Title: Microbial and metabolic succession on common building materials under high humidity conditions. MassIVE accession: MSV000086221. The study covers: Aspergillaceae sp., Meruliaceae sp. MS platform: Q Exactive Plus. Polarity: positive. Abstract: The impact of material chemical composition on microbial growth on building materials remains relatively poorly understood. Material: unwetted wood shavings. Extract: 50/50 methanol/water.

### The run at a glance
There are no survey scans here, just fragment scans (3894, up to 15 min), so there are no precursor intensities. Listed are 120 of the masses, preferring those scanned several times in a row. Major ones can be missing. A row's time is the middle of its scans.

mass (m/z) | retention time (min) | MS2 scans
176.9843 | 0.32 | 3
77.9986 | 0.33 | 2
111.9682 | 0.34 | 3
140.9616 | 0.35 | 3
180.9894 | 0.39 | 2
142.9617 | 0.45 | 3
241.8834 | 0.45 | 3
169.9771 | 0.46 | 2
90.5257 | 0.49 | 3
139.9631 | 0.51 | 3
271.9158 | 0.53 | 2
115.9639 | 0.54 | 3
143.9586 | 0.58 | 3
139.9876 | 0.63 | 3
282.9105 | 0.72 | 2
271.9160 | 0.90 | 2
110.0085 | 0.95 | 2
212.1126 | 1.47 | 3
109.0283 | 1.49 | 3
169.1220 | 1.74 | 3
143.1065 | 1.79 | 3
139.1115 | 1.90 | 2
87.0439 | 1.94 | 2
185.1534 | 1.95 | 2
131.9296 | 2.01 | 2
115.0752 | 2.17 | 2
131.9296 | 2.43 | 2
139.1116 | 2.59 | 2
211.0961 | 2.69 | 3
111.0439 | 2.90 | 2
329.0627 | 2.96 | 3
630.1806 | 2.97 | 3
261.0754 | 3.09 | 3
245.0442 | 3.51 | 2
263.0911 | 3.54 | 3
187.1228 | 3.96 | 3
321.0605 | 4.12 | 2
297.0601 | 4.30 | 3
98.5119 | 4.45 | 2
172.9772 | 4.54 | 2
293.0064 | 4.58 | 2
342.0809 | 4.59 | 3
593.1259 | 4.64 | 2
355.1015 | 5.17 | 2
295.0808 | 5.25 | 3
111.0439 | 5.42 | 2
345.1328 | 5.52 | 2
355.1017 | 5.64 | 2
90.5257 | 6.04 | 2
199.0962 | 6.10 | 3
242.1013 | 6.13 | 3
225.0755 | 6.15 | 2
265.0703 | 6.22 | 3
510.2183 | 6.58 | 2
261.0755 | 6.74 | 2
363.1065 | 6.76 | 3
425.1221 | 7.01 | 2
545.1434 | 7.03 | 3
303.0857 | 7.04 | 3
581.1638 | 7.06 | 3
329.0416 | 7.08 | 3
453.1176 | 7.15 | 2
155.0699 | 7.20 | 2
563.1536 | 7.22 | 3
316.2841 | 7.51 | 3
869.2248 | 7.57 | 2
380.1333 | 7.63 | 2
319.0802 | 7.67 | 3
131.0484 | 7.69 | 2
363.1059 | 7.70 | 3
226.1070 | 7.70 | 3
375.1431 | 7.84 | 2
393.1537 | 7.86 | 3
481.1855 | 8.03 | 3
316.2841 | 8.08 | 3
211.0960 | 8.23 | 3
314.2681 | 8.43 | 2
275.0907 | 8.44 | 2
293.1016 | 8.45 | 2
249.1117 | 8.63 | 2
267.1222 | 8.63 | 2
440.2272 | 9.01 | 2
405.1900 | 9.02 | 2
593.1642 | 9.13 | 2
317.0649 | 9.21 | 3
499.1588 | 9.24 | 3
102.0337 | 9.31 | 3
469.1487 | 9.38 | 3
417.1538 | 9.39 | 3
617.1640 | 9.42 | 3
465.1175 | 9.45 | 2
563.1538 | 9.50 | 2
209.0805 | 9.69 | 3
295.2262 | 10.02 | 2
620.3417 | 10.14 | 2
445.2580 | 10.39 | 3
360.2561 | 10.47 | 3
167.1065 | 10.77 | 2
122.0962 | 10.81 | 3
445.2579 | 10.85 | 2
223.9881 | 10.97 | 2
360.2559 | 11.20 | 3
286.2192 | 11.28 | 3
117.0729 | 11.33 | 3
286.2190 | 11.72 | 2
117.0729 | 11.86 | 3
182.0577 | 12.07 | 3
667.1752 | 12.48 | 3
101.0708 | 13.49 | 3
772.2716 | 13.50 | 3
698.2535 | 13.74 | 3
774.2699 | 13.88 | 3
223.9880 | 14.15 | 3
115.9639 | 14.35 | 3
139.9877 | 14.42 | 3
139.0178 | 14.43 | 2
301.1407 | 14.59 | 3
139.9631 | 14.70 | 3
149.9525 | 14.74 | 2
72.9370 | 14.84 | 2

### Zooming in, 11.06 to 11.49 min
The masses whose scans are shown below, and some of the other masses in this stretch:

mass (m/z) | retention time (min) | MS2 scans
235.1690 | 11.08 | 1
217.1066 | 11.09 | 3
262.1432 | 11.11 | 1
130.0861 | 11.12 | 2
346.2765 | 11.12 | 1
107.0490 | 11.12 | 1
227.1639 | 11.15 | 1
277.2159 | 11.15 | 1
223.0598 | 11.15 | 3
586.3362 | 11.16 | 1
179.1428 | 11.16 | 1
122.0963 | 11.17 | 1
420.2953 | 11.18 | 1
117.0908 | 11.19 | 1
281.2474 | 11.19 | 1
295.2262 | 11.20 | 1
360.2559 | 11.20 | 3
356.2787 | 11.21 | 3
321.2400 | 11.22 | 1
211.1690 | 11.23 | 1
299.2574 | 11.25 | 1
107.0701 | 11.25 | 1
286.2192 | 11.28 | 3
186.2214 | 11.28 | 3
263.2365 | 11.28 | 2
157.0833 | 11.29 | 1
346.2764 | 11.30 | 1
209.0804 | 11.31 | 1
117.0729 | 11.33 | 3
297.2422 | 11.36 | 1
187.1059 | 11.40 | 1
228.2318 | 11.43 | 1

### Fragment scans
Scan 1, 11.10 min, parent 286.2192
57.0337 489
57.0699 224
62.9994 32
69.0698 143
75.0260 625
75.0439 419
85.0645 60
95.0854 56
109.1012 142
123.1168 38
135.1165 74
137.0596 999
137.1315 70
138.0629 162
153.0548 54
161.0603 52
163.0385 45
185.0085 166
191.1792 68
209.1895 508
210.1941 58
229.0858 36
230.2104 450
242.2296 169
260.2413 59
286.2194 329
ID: Losses from the precursor: CO2 to 242.2296. Fragments with one fitting formula: 109.1012 C8H13+, 95.0854 C7H11+, 85.0645 C5H9O+, 75.0439 C3H7O2+, 69.0698 C5H9+, 57.0699 C4H9+, 57.0337 C3H5O+.

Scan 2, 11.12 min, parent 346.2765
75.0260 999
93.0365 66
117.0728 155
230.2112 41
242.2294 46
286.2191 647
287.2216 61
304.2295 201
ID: Losses from the precursor: C3H6 to 304.2295. Formula candidates: C19H40NO2S+ 0.75. Top candidate: [M+H]+ of C19H39NO2S. If C19H40NO2S+: fragments: 304.2295 C16H34NO2S+, 286.2191 C16H32NOS+, 230.2112 C13H28NO2+, 117.0728 C6H13S+, 93.0365 C3H9OS+, 75.0260 C3H7S+.

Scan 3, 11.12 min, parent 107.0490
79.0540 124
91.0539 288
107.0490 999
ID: Ion formula C7H7O+; adduct and structure open.

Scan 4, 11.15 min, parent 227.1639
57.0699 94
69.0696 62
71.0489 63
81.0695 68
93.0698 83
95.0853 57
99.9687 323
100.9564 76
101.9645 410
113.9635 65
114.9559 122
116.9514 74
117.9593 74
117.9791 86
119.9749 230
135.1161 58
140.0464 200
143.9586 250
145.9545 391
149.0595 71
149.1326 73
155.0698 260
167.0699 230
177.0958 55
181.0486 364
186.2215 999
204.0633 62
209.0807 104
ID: Ion C13H23O3+, likely [M+H]+ of C13H22O3; structure open. Some main peaks are unassigned, so the spectrum may be mixed.

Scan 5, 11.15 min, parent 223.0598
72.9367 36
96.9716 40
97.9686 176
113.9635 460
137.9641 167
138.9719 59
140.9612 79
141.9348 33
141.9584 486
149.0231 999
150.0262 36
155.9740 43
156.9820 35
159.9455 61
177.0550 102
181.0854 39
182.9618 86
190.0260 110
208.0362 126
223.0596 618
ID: Ion C11H11O5+, likely [M+H]+ of C11H10O5; structure open. Estimated probability 0.77.
Candidates for C11H10O5 [M+H]+, with the chance of each: ethyl 2-(1,3-benzodioxol-5-yl)-2-oxoacetate, CCOC(=O)C(=O)c1ccc2c(c1)OCO2, p=4% | 2-(2-oxopropoxycarbonyl)benzoic acid, CC(=O)COC(=O)c1ccccc1C(=O)O, p=4% | 2-(oxiran-2-ylmethoxycarbonyl)benzoic acid, O=C(O)c1ccccc1C(=O)OCC1CO1, p=4% | not listed, p=88%
Peaks: 223.0596 precursor | 208.0362 C10H8O5+• | 190.0260 C10H6O4+• | 177.0550 C10H9O3+ loss of CH2O2 | 149.0231 C8H5O3+ loss of C3H6O2

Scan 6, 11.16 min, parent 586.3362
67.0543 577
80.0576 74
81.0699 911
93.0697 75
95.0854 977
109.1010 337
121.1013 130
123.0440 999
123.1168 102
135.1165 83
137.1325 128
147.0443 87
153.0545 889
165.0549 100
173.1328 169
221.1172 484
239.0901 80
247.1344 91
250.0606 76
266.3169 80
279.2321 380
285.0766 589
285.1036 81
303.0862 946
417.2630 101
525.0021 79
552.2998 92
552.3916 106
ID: Formula candidates: C33H48NO8+ 0.73. If C33H48NO8+: peaks explained: 417.2630 C25H37O5+, 303.0862 C16H15O6+, 279.2321 C18H31O2+, 239.0901 C12H15O5+, 221.1172 C13H17O3+, 173.1328 C13H17+, 165.0549 C9H9O3+, 153.0545 C8H9O3+, 147.0443 C9H7O2+, 137.1325 C10H17+, 135.1165 C10H15+, 123.1168 C9H15+, 123.0440 C7H7O2+, 121.1013 C9H13+, 109.1010 C8H13+, 95.0854 C7H11+, 93.0697 C7H9+, 81.0699 C6H9+, 67.0543 C5H7+.

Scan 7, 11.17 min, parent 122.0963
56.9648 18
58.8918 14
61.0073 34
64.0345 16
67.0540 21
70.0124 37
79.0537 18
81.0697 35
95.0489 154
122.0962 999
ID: Best ion formula, uncertain: C8H12N+.

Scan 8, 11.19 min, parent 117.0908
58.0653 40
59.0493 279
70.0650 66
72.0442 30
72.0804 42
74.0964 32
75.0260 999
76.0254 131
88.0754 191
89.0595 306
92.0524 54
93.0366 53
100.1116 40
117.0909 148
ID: Ion formula C6H13O2+; adduct and structure open. Another ion of the same compound would help confirm this. Some main peaks are unassigned, so the spectrum may be mixed.

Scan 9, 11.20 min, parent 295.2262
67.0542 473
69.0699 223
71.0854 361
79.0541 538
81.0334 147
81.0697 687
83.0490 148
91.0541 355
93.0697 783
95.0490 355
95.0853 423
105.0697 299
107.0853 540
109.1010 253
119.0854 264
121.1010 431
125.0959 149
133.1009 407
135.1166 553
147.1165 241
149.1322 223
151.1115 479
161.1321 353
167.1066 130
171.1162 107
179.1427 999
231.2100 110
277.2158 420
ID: Ion C18H31O3+, likely [M+H]+ of C18H30O3; structure open. Estimated probability 0.92.
Peaks: 277.2158 C18H29O2+ loss of H2O | 231.2100 C17H27+ loss of CH2O2 + H2O | 179.1427 C12H19O+ loss of C6H12O2 | 167.1066 C10H15O2+ loss of C8H16O | 161.1321 C12H17+ loss of C6H14O3 | 151.1115 C10H15O+ loss of C8H16O2 | 149.1322 C11H17+ loss of C7H14O3 | 147.1165 C11H15+ loss of C7H16O3 | 135.1166 C10H15+ loss of C8H16O3 | 133.1009 C10H13+ loss of C8H18O3 | 125.0959 C8H13O+ loss of C10H18O2 | 121.1010 C9H13+ loss of C9H18O3 | 119.0854 C9H11+ loss of C9H20O3 | 109.1010 C8H13+ loss of C10H18O3 | 107.0853 C8H11+ loss of C10H20O3 | 105.0697 C8H9+ loss of C10H22O3 | 95.0853 C7H11+ | 95.0490 C6H7O+ | 93.0697 C7H9+ | 91.0541 C7H7+ | 83.0490 C5H7O+ | 81.0697 C6H9+ | 81.0334 C5H5O+ | 79.0541 C6H7+ | 71.0854 C5H11+ | 69.0699 C5H9+ | 67.0542 C5H7+

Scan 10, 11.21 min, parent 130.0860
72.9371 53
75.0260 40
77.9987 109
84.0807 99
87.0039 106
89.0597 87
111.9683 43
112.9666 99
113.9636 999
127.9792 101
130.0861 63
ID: Ion formula C6H12NO2+; adduct and structure open. Some main peaks are unassigned, so the spectrum may be mixed.

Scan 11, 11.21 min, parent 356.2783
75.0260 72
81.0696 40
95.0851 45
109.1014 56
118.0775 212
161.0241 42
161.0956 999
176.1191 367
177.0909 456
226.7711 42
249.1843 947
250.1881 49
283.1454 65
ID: Tentatively 1,4-bis(2-tert-butylperoxypropan-2-yl)benzene, CC(C)(C)OOC(C)(C)c1ccc(C(C)(C)OOC(C)(C)C)cc1 (C20H34O4, [M+NH4]+). Estimated probability 0.56.
Candidates for C20H34O4 [M+NH4]+, with the chance of each: 1,4-bis(2-tert-butylperoxypropan-2-yl)benzene, CC(C)(C)OOC(C)(C)c1ccc(C(C)(C)OOC(C)(C)C)cc1, p=56% | not listed, p=44%
Peaks: 177.0909 C11H13O2+ | 176.1191 C12H16O+• | 161.0956 C11H13O+ | 118.0775 C9H10+• | 109.1014 C8H13+ | 95.0851 C7H11+ | 81.0696 C6H9+

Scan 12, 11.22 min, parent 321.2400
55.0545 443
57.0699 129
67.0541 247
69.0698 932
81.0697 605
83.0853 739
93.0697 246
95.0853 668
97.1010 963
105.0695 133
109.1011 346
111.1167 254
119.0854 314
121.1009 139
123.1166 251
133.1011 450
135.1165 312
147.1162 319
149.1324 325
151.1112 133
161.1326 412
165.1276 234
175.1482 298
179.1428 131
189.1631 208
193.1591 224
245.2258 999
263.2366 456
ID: Ion formula C18H34NaO3+; adduct and structure open. Another ion of the same compound would help confirm this. Estimated probability 0.95.
Peaks: 263.2366 C18H31O+ | 245.2258 C18H29+ | 193.1591 C13H21O+ | 179.1428 C12H19O+ | 175.1482 C13H19+ | 165.1276 C11H17O+ | 161.1326 C12H17+ | 151.1112 C10H15O+ | 149.1324 C11H17+ | 147.1162 C11H15+ | 135.1165 C10H15+ | 133.1011 C10H13+ | 123.1166 C9H15+ loss of C9H19NaO3 | 121.1009 C9H13+ | 119.0854 C9H11+ | 111.1167 C8H15+ | 109.1011 C8H13+ | 105.0695 C8H9+ | 97.1010 C7H13+ | 95.0853 C7H11+ | 93.0697 C7H9+ | 83.0853 C6H11+ | 81.0697 C6H9+ | 69.0698 C5H9+ | 67.0541 C5H7+ | 57.0699 C4H9+ | 55.0545 C4H7+

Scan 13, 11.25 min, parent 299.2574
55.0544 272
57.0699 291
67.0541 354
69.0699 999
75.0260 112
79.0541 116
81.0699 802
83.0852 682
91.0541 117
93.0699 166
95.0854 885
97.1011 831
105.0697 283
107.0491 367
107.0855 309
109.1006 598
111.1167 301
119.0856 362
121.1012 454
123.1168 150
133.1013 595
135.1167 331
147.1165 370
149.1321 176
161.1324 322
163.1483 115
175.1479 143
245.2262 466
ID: Ion formula C18H35O3+; adduct and structure open. Estimated probability 1.00.
Peaks: 245.2262 C18H29+ loss of 3 H2O | 163.1483 C12H19+ | 161.1324 C12H17+ | 149.1321 C11H17+ | 147.1165 C11H15+ | 135.1167 C10H15+ | 133.1013 C10H13+ | 123.1168 C9H15+ loss of C9H20O3 | 121.1012 C9H13+ | 119.0856 C9H11+ | 111.1167 C8H15+ loss of C10H20O3 | 109.1006 C8H13+ loss of C10H22O3 | 107.0855 C8H11+ | 107.0491 C7H7O+ | 105.0697 C8H9+ | 97.1011 C7H13+ | 95.0854 C7H11+ | 93.0699 C7H9+ | 91.0541 C7H7+ | 83.0852 C6H11+ | 81.0699 C6H9+ | 79.0541 C6H7+ | 69.0699 C5H9+ | 67.0541 C5H7+ | 57.0699 C4H9+ | 55.0544 C4H7+

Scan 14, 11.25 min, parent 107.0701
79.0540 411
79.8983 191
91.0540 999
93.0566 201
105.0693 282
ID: Best ion formula, uncertain: C4H11O3+. This scan alone may not settle the call. Some main peaks are unassigned, so the spectrum may be mixed.

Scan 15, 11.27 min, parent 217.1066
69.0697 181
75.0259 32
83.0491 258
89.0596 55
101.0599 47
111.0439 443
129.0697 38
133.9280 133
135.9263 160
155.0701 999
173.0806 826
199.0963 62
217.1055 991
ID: [M+H]+ of C10H16O5; a weak lead is Lactone G (AA-DEG), O=C1CCCCC(=O)OCCOCCO1 or something close to it. Estimated probability 0.66.
Candidates, with the chance of each: Lactone G (AA-DEG), O=C1CCCCC(=O)OCCOCCO1 as [M+H]+, p=46% | bis(2-hydroxyethyl) hexanedioate, O=C(CCCCC(=O)OCCO)OCCO as [M+H-H2O]+, p=7% | 6-[2-(2-hydroxyethoxy)ethoxy]-6-oxohexanoic acid, O=C(O)CCCCC(=O)OCCOCCO as [M+H-H2O]+, p=6% | not listed, p=41%
Peaks: 217.1055 precursor | 199.0963 C10H15O4+ loss of H2O | 173.0806 C8H13O4+ loss of C2H4O | 155.0701 C8H11O3+ loss of C2H6O2 | 111.0439 C6H7O2+ loss of C4H10O3 | 101.0599 C5H9O2+ loss of C5H8O3 | 89.0596 C4H9O2+ loss of C6H8O3 | 83.0491 C5H7O+ loss of C5H10O4 | 69.0697 C5H9+ loss of C5H8O5

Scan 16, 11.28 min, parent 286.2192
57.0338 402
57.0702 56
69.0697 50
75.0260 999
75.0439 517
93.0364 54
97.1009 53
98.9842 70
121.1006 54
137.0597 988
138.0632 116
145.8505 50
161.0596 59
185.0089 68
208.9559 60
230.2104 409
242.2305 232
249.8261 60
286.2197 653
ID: Losses from the precursor: CO2 to 242.2305. Fragments with one fitting formula: 97.1009 C7H13+, 75.0439 C3H7O2+, 57.0702 C4H9+, 57.0338 C3H5O+.

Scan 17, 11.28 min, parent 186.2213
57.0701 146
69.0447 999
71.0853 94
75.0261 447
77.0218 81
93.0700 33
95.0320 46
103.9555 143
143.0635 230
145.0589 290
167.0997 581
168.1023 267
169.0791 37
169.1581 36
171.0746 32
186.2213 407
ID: Best ion formula, uncertain: C12H28N+. The call may need more than this one scan. Some main peaks are unassigned, so the spectrum may be mixed.

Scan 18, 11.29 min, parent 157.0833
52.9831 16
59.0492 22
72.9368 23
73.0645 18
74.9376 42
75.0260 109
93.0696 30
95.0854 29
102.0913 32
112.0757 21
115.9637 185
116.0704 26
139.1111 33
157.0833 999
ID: Ion formula C6H14NaO3+; adduct and structure open. Another ion of the same compound would help confirm this.

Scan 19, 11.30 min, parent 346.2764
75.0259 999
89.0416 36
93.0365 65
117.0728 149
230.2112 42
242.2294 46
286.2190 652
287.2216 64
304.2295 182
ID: Losses from the precursor: C3H6 to 304.2295. Formula candidates: C19H40NO2S+ 0.88. Top candidate: [M+H]+ of C19H39NO2S. If C19H40NO2S+: assigned ions: 304.2295 C16H34NO2S+, 286.2190 C16H32NOS+, 230.2112 C13H28NO2+, 117.0728 C6H13S+, 93.0365 C3H9OS+, 75.0259 C3H7S+.

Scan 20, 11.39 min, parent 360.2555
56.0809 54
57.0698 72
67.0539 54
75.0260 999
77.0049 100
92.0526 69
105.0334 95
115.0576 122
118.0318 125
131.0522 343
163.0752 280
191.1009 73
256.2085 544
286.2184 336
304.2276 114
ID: Formula candidates: C19H38NO3S+ 0.83. Top candidate: [M+H]+ of C19H37NO3S. If C19H38NO3S+: fragments: 286.2184 C16H32NOS+, 256.2085 C15H30NS+, 163.0752 C10H11O2+, 131.0522 C6H11OS+, 118.0318 C4H8NOS+, 115.0576 C6H11S+, 105.0334 C7H5O+, 92.0526 C3H10NS+, 77.0049 C2H5OS+, 75.0260 C3H7S+, 67.0539 C5H7+, 57.0698 C4H9+.

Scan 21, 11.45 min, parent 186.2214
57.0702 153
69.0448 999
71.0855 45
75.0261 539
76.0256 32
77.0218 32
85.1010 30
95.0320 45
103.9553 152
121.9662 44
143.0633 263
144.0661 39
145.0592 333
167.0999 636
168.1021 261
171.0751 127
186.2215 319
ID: Ion formula C12H28N+; adduct and structure open. May be an in-source fragment. Some main peaks are unassigned, so the spectrum may be mixed.

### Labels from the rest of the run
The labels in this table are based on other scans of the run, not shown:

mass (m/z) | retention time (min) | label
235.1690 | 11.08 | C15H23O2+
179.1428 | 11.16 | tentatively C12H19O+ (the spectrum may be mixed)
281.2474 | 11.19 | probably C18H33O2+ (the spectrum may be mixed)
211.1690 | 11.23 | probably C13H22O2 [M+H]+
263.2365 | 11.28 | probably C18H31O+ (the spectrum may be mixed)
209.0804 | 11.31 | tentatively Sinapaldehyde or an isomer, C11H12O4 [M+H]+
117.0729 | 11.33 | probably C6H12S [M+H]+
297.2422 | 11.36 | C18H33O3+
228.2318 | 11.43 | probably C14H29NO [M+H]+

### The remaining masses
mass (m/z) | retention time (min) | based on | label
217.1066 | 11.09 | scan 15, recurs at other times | tentatively Lactone G (AA-DEG) or an isomer, C10H16O5 [M+H]+, usually a lab contaminant (perhaps background, or a peak's tail)
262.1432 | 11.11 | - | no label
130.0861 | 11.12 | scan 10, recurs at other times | probably C6H12NO2+ (the spectrum may be mixed) (perhaps background, or a peak's tail)
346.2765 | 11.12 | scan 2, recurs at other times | no label (perhaps background, or a peak's tail)
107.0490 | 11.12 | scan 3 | probably C7H7O+
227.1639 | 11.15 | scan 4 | probably C13H22O3 [M+H]+ (the spectrum may be mixed)
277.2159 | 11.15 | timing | probably [M+H-H2O]+ of the molecule that gives 295.2262 (C18H30O3)
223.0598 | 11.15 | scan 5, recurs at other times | probably C11H10O5 [M+H]+ (perhaps background, or a peak's tail)
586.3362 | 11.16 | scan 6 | no label
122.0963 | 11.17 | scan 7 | tentatively C8H12N+
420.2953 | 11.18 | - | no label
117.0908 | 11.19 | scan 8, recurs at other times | probably C6H13O2+ (the spectrum may be mixed) (perhaps background, or a peak's tail)
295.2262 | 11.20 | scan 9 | probably C18H30O3 [M+H]+
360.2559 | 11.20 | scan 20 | no label
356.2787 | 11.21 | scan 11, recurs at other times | tentatively 1,4-bis(2-tert-butylperoxypropan-2-yl)benzene, C20H34O4 [M+NH4]+, usually a lab contaminant (perhaps background, or a peak's tail)
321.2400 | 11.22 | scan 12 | probably C18H34NaO3+
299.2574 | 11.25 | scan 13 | C18H35O3+
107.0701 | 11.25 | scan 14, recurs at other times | tentatively C4H11O3+ (the spectrum may be mixed) (perhaps background, or a peak's tail)
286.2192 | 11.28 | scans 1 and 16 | no label
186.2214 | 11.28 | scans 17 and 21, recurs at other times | tentatively C12H28N+ (the spectrum may be mixed) (perhaps background, or a peak's tail)
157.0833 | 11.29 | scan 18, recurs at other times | probably C6H14NaO3+ (perhaps background, or a peak's tail)
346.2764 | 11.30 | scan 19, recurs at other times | no label (perhaps background, or a peak's tail)
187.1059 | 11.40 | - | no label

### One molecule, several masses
- At 11.20 min, 2 masses probably come from one molecule, C18H30O3: 295.2262 [M+H]+ and 277.2159 [M+H-H2O]+.